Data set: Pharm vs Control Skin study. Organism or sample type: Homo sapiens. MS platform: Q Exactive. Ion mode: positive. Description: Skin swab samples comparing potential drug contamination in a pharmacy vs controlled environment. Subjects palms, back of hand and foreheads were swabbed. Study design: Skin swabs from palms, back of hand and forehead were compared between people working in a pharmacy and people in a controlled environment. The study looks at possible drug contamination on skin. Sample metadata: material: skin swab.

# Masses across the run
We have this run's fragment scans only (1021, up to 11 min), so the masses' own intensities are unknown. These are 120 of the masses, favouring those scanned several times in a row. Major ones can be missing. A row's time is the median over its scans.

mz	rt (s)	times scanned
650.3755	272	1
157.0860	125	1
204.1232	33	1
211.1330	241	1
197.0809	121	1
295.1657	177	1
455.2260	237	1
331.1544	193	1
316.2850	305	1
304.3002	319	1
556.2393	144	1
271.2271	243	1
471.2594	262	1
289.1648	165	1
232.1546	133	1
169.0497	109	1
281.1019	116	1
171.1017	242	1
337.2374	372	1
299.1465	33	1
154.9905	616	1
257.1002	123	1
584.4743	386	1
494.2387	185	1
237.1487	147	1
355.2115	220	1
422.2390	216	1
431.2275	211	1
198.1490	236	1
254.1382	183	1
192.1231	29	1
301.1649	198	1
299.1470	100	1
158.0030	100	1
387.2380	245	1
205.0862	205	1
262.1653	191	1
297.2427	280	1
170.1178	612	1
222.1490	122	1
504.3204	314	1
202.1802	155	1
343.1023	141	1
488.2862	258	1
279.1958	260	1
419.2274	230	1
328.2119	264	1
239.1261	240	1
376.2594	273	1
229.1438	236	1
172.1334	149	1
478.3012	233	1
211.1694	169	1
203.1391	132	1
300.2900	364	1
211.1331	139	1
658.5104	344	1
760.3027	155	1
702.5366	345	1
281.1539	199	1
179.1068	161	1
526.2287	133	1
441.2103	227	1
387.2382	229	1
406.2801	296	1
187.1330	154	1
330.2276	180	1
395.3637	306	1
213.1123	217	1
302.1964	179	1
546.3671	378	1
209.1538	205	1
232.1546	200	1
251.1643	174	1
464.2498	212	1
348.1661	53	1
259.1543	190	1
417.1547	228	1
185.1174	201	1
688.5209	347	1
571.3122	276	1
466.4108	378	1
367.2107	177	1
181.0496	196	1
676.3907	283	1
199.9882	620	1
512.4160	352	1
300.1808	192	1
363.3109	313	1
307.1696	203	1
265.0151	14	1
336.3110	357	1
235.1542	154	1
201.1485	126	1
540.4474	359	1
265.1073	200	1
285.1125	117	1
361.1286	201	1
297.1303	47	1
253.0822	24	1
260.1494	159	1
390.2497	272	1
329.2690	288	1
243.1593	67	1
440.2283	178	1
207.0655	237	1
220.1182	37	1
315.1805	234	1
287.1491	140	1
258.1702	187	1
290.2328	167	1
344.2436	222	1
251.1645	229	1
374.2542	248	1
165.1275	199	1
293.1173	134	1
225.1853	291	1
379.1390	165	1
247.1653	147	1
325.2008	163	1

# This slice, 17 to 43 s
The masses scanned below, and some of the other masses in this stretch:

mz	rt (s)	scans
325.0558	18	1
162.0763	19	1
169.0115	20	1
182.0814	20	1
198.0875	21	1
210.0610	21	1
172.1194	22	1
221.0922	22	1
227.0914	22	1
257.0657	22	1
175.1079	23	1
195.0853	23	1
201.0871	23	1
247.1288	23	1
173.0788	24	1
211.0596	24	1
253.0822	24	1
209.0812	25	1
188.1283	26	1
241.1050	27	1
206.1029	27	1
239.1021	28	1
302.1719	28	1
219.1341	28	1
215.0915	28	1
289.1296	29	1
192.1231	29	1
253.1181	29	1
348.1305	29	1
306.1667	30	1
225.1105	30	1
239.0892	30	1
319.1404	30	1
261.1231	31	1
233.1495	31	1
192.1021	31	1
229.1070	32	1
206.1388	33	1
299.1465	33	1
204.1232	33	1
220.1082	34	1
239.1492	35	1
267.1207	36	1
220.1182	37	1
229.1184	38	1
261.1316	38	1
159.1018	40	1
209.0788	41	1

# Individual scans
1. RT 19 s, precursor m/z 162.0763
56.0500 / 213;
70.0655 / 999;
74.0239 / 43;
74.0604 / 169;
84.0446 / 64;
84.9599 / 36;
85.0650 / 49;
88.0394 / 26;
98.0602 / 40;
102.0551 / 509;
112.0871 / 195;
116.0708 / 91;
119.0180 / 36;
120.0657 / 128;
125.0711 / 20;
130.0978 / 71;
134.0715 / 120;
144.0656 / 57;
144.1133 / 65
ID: Ion C6H12NO4+, likely [M+H]+ of C6H11NO4; structure open. (p = 0.95). Class: Carboxylic acids and derivatives.
Annotated peaks: 144.0656 C6H10NO3+; 120.0657 C4H10NO3+; 116.0708 C5H10NO2+; 102.0551 C4H8NO2+; 98.0602 C5H8NO+; 85.0650 C5H9O+; 84.0446 C4H6NO+; 74.0604 C3H8NO+; 74.0239 C2H4NO2+; 70.0655 C4H8N+; 56.0500 C3H6N+

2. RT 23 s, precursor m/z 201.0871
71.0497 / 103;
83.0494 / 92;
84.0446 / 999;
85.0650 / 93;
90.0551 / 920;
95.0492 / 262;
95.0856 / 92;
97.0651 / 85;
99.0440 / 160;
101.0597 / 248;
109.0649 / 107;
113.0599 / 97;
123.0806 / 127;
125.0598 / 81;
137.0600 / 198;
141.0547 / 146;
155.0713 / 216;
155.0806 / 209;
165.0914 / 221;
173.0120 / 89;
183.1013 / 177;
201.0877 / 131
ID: The ion is C8H13N2O4+. (p = 1.00). Class: Carboxylic acids and derivatives.
Annotated peaks: 201.0877 C8H13N2O4+ precursor; 141.0547 C7H9O3+; 125.0598 C7H9O2+; 113.0599 C6H9O2+; 109.0649 C7H9O+; 101.0597 C5H9O2+; 99.0440 C5H7O2+; 97.0651 C6H9O+; 95.0856 C7H11+; 95.0492 C6H7O+; 90.0551 C3H8NO2+; 85.0650 C5H9O+; 84.0446 C4H6NO+; 83.0494 C5H7O+; 71.0497 C4H7O+

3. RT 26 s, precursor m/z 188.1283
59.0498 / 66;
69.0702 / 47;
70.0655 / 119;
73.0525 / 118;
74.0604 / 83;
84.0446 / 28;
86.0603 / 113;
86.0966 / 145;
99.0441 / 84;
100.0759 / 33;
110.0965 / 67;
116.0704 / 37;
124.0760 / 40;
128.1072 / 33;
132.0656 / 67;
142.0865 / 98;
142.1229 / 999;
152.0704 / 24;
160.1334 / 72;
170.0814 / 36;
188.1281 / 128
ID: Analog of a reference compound (CCC(=O)NC(C(=O)O)C(C)C); mass difference +14.0157, +CH2. (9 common, 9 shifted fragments) That gives C9H17NO3 ([M+H]+). The scaffold is a hypothesis.
Annotated peaks: 188.1281 C9H18NO3+ precursor; 160.1334 C8H18NO2+; 142.1229 C8H16NO+; 142.0865 C7H12NO2+; 132.0656 C5H10NO3+; 128.1072 C7H14NO+; 124.0760 C7H10NO+; 116.0704 C5H10NO2+; 100.0759 C5H10NO+; 99.0441 C5H7O2+; 86.0966 C5H12N+; 86.0603 C4H8NO+; 84.0446 C4H6NO+; 74.0604 C3H8NO+; 70.0655 C4H8N+; 69.0702 C5H9+

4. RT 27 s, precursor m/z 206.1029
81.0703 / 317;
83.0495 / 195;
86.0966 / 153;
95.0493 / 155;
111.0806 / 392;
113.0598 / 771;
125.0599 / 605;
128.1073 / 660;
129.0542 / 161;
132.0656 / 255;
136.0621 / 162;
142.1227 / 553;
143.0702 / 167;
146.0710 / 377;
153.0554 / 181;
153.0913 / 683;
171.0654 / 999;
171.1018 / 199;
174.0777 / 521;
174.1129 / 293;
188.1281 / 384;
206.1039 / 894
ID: Ion formula probably C8H16NO5+. This spectrum alone may not be enough to confirm it. (p = 0.80).
Annotated peaks: 206.1039 C8H16NO5+ precursor; 171.0654 C8H11O4+; 153.0554 C8H9O3+; 143.0702 C7H11O3+; 129.0542 C6H9O3+; 125.0599 C7H9O2+; 113.0598 C6H9O2+; 111.0806 C7H11O+; 95.0493 C6H7O+; 83.0495 C5H7O+; 81.0703 C6H9+

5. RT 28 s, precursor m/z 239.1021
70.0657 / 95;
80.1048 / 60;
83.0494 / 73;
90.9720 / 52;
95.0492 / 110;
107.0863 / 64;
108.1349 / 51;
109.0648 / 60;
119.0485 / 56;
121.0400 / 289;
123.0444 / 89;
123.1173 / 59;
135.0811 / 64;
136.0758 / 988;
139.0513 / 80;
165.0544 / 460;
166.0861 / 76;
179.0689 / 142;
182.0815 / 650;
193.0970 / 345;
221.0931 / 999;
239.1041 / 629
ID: Likely Gly-Tyr, NCC(=O)NC(Cc1ccc(O)cc1)C(=O)O or a close isomer (C11H14N2O4, [M+H]+). (p = 0.78). Class: Carboxylic acids and derivatives.
Annotated peaks: 239.1041 C11H15N2O4+ precursor; 221.0931 C11H13N2O3+; 193.0970 C10H13N2O2+; 182.0815 C9H12NO3+; 166.0861 C9H12NO2+; 165.0544 C9H9O3+; 139.0513 C6H7N2O2+; 136.0758 C8H10NO+; 135.0811 C9H11O+; 123.1173 C9H15+; 121.0400 C6H5N2O+; 119.0485 C8H7O+; 109.0648 C7H9O+; 107.0863 C8H11+; 95.0492 C6H7O+; 83.0494 C5H7O+; 70.0657 C4H8N+

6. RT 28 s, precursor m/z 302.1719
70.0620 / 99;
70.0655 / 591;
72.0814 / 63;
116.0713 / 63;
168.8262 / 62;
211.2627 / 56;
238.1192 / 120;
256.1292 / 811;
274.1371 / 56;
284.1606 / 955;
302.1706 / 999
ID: Precursor loses H2O to 284.1606, C2H6O to 256.1292. Candidate ion formulas, none certain: C13H24N3O5+, score 0.58. Top candidate: [M+H]+ of C13H23N3O5. If C13H24N3O5+: peaks explained: 284.1606 C13H22N3O4+, 256.1292 C11H18N3O4+, 238.1192 C11H16N3O3+, 116.0713 C5H10NO2+, 72.0814 C4H10N+, 70.0655 C4H8N+. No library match.

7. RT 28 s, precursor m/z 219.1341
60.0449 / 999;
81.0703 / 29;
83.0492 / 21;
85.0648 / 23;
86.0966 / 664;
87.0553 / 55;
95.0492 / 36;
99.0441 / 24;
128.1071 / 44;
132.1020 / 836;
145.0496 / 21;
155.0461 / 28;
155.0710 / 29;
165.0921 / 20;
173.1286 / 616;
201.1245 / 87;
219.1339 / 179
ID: C9H18N2O4, seen as [M+H]+. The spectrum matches Serylleucine, CC(C)CC(NC(=O)C(N)CO)C(=O)O (MSI level 2). Stereochemistry is not determined.
Annotated peaks: 219.1339 C9H19N2O4+ precursor; 201.1245 C9H17N2O3+; 173.1286 C8H17N2O2+; 132.1020 C6H14NO2+; 128.1071 C7H14NO+; 87.0553 C3H7N2O+; 86.0966 C5H12N+; 60.0449 C2H6NO+

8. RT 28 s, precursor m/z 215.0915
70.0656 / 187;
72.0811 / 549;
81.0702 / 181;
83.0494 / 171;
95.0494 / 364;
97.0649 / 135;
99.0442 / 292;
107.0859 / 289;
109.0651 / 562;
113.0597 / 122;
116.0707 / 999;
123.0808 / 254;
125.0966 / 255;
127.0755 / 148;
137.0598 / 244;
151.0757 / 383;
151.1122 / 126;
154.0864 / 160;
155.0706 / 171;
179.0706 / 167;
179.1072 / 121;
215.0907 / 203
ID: Precursor loses 2 H2O to 179.0706, C2H4O2 to 155.0706, CH2O2 + H2O to 151.0757, C5H8O4 to 83.0494. By mass alone: 155.0706 C8H11O3+, 154.0864 C8H12NO2+, 151.0757 C9H11O2+, 137.0598 C8H9O2+, 127.0755 C7H11O2+, 125.0966 C8H13O+, 113.0597 C6H9O2+, 109.0651 C7H9O+, 107.0859 C8H11+, 99.0442 C5H7O2+, 97.0649 C6H9O+, 95.0494 C6H7O+, 83.0494 C5H7O+, 81.0702 C6H9+, 72.0811 C4H10N+, 70.0656 C4H8N+. No confident formula. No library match.

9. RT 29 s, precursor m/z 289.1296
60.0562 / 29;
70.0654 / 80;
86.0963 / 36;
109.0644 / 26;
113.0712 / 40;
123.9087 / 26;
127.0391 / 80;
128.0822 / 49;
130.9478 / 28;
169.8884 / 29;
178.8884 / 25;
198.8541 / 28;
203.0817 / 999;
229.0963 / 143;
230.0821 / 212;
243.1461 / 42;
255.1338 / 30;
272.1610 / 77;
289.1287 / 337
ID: Ion C14H17N4O3+, likely [M+H]+ of C14H16N4O3; structure open. A better scan would help confirm this. (p = 0.76).
Annotated peaks: 289.1287 C14H17N4O3+ precursor; 230.0821 C13H12NO3+; 203.0817 C11H11N2O2+; 128.0822 C5H10N3O+; 127.0391 C6H7O3+; 113.0712 C5H9N2O+; 70.0654 C4H8N+

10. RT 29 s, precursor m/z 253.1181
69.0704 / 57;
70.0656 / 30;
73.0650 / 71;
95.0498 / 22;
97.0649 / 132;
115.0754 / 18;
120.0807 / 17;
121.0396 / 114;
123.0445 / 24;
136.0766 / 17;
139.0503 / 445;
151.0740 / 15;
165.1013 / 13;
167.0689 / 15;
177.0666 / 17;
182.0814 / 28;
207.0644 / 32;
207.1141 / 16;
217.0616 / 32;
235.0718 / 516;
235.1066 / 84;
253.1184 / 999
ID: Ion C12H17N2O4+, likely [M+H]+ of C12H16N2O4; structure open. (p = 0.94).
Annotated peaks: 253.1184 C12H17N2O4+ precursor; 182.0814 C9H12NO3+; 139.0503 C6H7N2O2+; 121.0396 C6H5N2O+; 97.0649 C6H9O+; 95.0498 C6H7O+; 73.0650 C4H9O+; 70.0656 C4H8N+; 69.0704 C5H9+

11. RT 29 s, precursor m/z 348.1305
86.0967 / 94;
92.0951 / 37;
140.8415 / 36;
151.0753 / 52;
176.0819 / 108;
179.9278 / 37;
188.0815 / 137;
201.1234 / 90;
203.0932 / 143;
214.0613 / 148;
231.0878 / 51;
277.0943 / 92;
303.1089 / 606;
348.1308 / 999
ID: Ion formula probably C15H18N5O5+. (p = 0.64).
Annotated peaks: 348.1308 C15H18N5O5+ precursor; 303.1089 C14H15N4O4+; 277.0943 C12H13N4O4+; 231.0878 C11H11N4O2+; 214.0613 C11H8N3O2+; 203.0932 C10H11N4O+; 188.0815 C10H10N3O+; 176.0819 C9H10N3O+; 151.0753 C9H11O2+; 86.0967 C5H12N+

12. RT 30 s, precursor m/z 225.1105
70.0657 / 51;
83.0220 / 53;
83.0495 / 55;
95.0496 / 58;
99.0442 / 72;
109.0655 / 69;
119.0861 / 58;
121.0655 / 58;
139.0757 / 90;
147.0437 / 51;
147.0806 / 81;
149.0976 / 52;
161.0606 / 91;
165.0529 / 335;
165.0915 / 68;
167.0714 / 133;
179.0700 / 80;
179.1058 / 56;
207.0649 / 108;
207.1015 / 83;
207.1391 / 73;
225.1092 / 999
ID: Precursor loses CH2O2 to 179.1058. By mass alone: 139.0757 C8H11O2+, 99.0442 C5H7O2+, 83.0495 C5H7O+. No confident formula. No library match.

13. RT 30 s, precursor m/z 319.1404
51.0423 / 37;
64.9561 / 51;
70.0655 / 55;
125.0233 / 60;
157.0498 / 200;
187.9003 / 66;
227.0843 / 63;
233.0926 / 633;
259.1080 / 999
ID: Ion C15H19N4O4+, likely [M+H]+ of C15H18N4O4; structure open. (p = 0.85). Class: Carboxylic acids and derivatives. A better scan would help confirm this.
Candidates for C15H18N4O4 [M+H]+, with the chance of each: histidyltyrosine, NC(Cc1cnc[nH]1)C(=O)NC(Cc1ccc(O)cc1)C(=O)O (28%); something else (72%)
Annotated peaks: 259.1080 C14H15N2O3+; 233.0926 C12H13N2O3+; 157.0498 C7H9O4+; 125.0233 C6H5O3+; 70.0655 C4H8N+

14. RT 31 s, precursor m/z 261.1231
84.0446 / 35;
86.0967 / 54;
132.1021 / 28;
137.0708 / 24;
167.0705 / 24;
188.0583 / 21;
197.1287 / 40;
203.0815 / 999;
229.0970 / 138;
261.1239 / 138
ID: Precursor loses CH4O to 229.0970. Candidate ion formulas, none certain: C14H17N2O3+, score 0.76. If C14H17N2O3+: fragments: 229.0970 C13H13N2O2+, 203.0815 C11H11N2O2+, 86.0967 C5H12N+. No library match.

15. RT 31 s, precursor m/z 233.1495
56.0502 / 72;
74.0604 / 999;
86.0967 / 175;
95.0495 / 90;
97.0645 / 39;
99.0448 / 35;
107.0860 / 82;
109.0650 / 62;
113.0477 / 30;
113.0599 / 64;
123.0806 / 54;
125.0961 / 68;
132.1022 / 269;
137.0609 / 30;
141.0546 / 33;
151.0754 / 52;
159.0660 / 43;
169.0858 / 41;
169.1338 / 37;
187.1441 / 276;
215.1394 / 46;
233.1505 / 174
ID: Ion C10H21N2O4+, likely [M+H]+ of C10H20N2O4; structure open. (p = 0.95). Class: Carboxylic acids and derivatives.
Annotated peaks: 233.1505 C10H21N2O4+ precursor; 215.1394 C10H19N2O3+; 187.1441 C9H19N2O2+; 169.0858 C9H13O3+; 159.0660 C7H11O4+; 151.0754 C9H11O2+; 132.1022 C6H14NO2+; 125.0961 C8H13O+; 113.0599 C6H9O2+; 109.0650 C7H9O+; 107.0860 C8H11+; 95.0495 C6H7O+; 86.0967 C5H12N+; 74.0604 C3H8NO+; 56.0502 C3H6N+

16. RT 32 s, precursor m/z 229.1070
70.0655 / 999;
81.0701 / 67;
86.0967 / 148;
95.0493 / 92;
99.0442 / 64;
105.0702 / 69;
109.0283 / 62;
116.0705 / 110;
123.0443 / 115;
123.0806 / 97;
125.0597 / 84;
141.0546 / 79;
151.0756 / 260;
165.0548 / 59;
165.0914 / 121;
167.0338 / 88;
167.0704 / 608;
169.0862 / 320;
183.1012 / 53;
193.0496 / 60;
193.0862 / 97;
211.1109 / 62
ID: Precursor loses C2H4O2 to 169.0862, CH2O2 + H2O to 165.0914. By mass alone: 169.0862 C9H13O3+, 167.0704 C9H11O3+, 165.0914 C10H13O2+, 151.0756 C9H11O2+, 141.0546 C7H9O3+, 125.0597 C7H9O2+, 123.0443 C7H7O2+, 109.0283 C6H5O2+, 105.0702 C8H9+, 99.0442 C5H7O2+, 95.0493 C6H7O+, 86.0967 C5H12N+, 81.0701 C6H9+, 70.0655 C4H8N+. No confident formula. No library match.

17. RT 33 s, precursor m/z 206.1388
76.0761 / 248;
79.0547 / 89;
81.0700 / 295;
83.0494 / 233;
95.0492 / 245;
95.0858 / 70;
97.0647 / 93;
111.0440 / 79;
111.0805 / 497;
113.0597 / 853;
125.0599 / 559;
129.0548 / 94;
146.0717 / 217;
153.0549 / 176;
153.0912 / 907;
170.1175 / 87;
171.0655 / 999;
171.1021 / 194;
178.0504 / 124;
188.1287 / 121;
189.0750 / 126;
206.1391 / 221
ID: Ion formula probably C9H20NO4+. (p = 0.81).
Annotated peaks: 206.1391 C9H20NO4+ precursor; 188.1287 C9H18NO3+; 171.1021 C9H15O3+; 170.1175 C9H16NO2+; 153.0912 C9H13O2+; 129.0548 C6H9O3+; 125.0599 C7H9O2+; 113.0597 C6H9O2+; 111.0805 C7H11O+; 111.0440 C6H7O2+; 97.0647 C6H9O+; 95.0858 C7H11+; 95.0492 C6H7O+; 83.0494 C5H7O+; 81.0700 C6H9+; 79.0547 C6H7+

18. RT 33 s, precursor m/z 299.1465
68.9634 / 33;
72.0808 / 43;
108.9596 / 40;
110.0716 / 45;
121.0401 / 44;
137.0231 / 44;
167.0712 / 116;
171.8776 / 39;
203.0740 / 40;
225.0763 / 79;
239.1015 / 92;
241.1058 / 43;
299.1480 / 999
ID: Ion formula probably C13H24NaO6+. A better scan would help confirm this.

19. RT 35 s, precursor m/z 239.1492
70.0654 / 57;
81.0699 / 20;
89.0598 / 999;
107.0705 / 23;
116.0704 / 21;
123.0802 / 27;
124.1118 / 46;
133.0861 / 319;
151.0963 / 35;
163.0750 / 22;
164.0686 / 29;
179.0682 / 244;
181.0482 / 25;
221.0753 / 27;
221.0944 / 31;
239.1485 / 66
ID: Tentatively pentaethylene glycol, OCCOCCOCCOCCOCCO or a related isomer (C10H22O6, [M+H]+). (p = 0.58). Class: Organooxygen compounds.
Candidates for C10H22O6 [M+H]+, with the chance of each: pentaethylene glycol, OCCOCCOCCOCCOCCO (43%); something else (57%)
Annotated peaks: 239.1485 C10H23O6+ precursor; 133.0861 C6H13O3+; 89.0598 C4H9O2+

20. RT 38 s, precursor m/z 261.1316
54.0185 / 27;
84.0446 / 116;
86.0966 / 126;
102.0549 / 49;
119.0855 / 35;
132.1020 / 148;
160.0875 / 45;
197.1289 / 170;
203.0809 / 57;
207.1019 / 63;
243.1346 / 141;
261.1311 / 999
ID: Appears at about the same time as scan 19, and together they fit one molecule, C10H22O6, as [M+H]+ there and [M+Na]+ here. From this scan alone: By mass alone: 132.1020 C6H14NO2+, 119.0855 C9H11+, 102.0549 C4H8NO2+, 86.0966 C5H12N+, 84.0446 C4H6NO+. No confident formula. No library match.

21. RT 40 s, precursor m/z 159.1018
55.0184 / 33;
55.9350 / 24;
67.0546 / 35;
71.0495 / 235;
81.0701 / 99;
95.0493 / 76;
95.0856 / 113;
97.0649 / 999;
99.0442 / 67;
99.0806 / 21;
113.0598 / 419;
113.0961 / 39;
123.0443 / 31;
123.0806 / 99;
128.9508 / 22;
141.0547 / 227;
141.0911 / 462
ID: Ion C8H15O3+, likely [M+H]+ of C8H14O3; structure open. A better scan would help confirm this. (p = 0.81).
Candidates for C8H14O3 [M+H]+, with the chance of each: 7-keto-n-caprylic acid, CC(=O)CCCCCC(=O)O (9%); 3-(oxan-3-yl)propanoic acid, O=C(O)CCC1CCCOC1 (6%); 2-(2,5-dimethyloxolan-3-yl)acetic acid, CC1CC(CC(=O)O)C(C)O1 (4%); something else (81%)
Annotated peaks: 141.0911 C8H13O2+; 113.0598 C6H9O2+; 99.0442 C5H7O2+; 97.0649 C6H9O+; 95.0856 C7H11+; 95.0493 C6H7O+; 81.0701 C6H9+; 71.0495 C4H7O+

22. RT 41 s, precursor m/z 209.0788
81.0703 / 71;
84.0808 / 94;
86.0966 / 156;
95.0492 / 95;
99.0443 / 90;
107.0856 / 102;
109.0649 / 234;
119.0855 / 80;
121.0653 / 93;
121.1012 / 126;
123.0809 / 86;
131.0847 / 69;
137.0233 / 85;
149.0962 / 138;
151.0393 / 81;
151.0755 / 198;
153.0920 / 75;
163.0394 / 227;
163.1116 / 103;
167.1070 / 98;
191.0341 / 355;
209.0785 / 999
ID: By mass alone: 109.0649 C7H9O+, 107.0856 C8H11+, 99.0443 C5H7O2+, 95.0492 C6H7O+, 81.0703 C6H9+. No confident formula. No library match.

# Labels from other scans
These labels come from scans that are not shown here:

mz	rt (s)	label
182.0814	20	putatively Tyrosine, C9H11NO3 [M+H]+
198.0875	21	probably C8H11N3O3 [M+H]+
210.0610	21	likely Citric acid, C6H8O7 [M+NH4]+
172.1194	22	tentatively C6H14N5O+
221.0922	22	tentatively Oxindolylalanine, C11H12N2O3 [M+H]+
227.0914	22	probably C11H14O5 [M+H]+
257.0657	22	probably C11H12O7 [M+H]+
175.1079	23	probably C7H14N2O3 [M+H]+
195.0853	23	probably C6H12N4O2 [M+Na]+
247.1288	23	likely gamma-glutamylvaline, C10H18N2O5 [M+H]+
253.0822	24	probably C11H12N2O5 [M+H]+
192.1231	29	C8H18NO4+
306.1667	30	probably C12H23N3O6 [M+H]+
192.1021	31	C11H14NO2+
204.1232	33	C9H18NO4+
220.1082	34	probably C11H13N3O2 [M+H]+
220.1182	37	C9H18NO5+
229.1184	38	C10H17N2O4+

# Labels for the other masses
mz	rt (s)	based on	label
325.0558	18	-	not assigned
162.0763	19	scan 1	probably C6H11NO4 [M+H]+
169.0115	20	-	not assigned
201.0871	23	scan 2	C8H13N2O4+
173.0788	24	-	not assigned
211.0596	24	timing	probably [M+K]+ of the molecule that gives 195.0853 (C6H12N4O2)
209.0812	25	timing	probably [M+H-H2O]+ of the molecule that gives 227.0914 (C11H14O5)
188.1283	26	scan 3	probably C9H17NO3 [M+H]+
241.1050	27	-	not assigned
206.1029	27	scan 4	tentatively C8H16NO5+
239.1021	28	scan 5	likely Gly-Tyr or an isomer, C11H14N2O4 [M+H]+
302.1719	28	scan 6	not assigned
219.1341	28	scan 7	putatively Serylleucine or an isomer, C9H18N2O4 [M+H]+
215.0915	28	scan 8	not assigned
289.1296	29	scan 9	probably C14H16N4O3 [M+H]+
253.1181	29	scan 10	probably C12H16N2O4 [M+H]+
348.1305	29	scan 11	tentatively C15H18N5O5+
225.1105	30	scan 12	not assigned
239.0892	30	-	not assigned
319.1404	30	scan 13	probably C15H18N4O4 [M+H]+
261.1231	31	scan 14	not assigned
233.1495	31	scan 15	probably C10H20N2O4 [M+H]+
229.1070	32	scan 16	not assigned
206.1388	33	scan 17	tentatively C9H20NO4+
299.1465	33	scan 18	tentatively C13H24NaO6+
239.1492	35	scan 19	tentatively pentaethylene glycol or an isomer, C10H22O6 [M+H]+, usually a lab contaminant
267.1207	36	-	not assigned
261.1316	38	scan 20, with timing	probably [M+Na]+ of the molecule that gives 239.1492 (tentatively pentaethylene glycol or an isomer), usually a lab contaminant
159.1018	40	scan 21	probably C8H14O3 [M+H]+
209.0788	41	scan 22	not assigned

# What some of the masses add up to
- At 22 s, 2 masses probably come from one molecule, C11H14O5: 227.0914 [M+H]+ and 209.0812 [M+H-H2O]+.
- At 23 s, 2 masses probably come from one molecule, C6H12N4O2: 195.0853 [M+Na]+ and 211.0596 [M+K]+.
- At 35 s, 2 masses probably come from one molecule, tentatively pentaethylene glycol or an isomer (C10H22O6), usually a lab contaminant: 239.1492 [M+H]+ and 261.1316 [M+Na]+.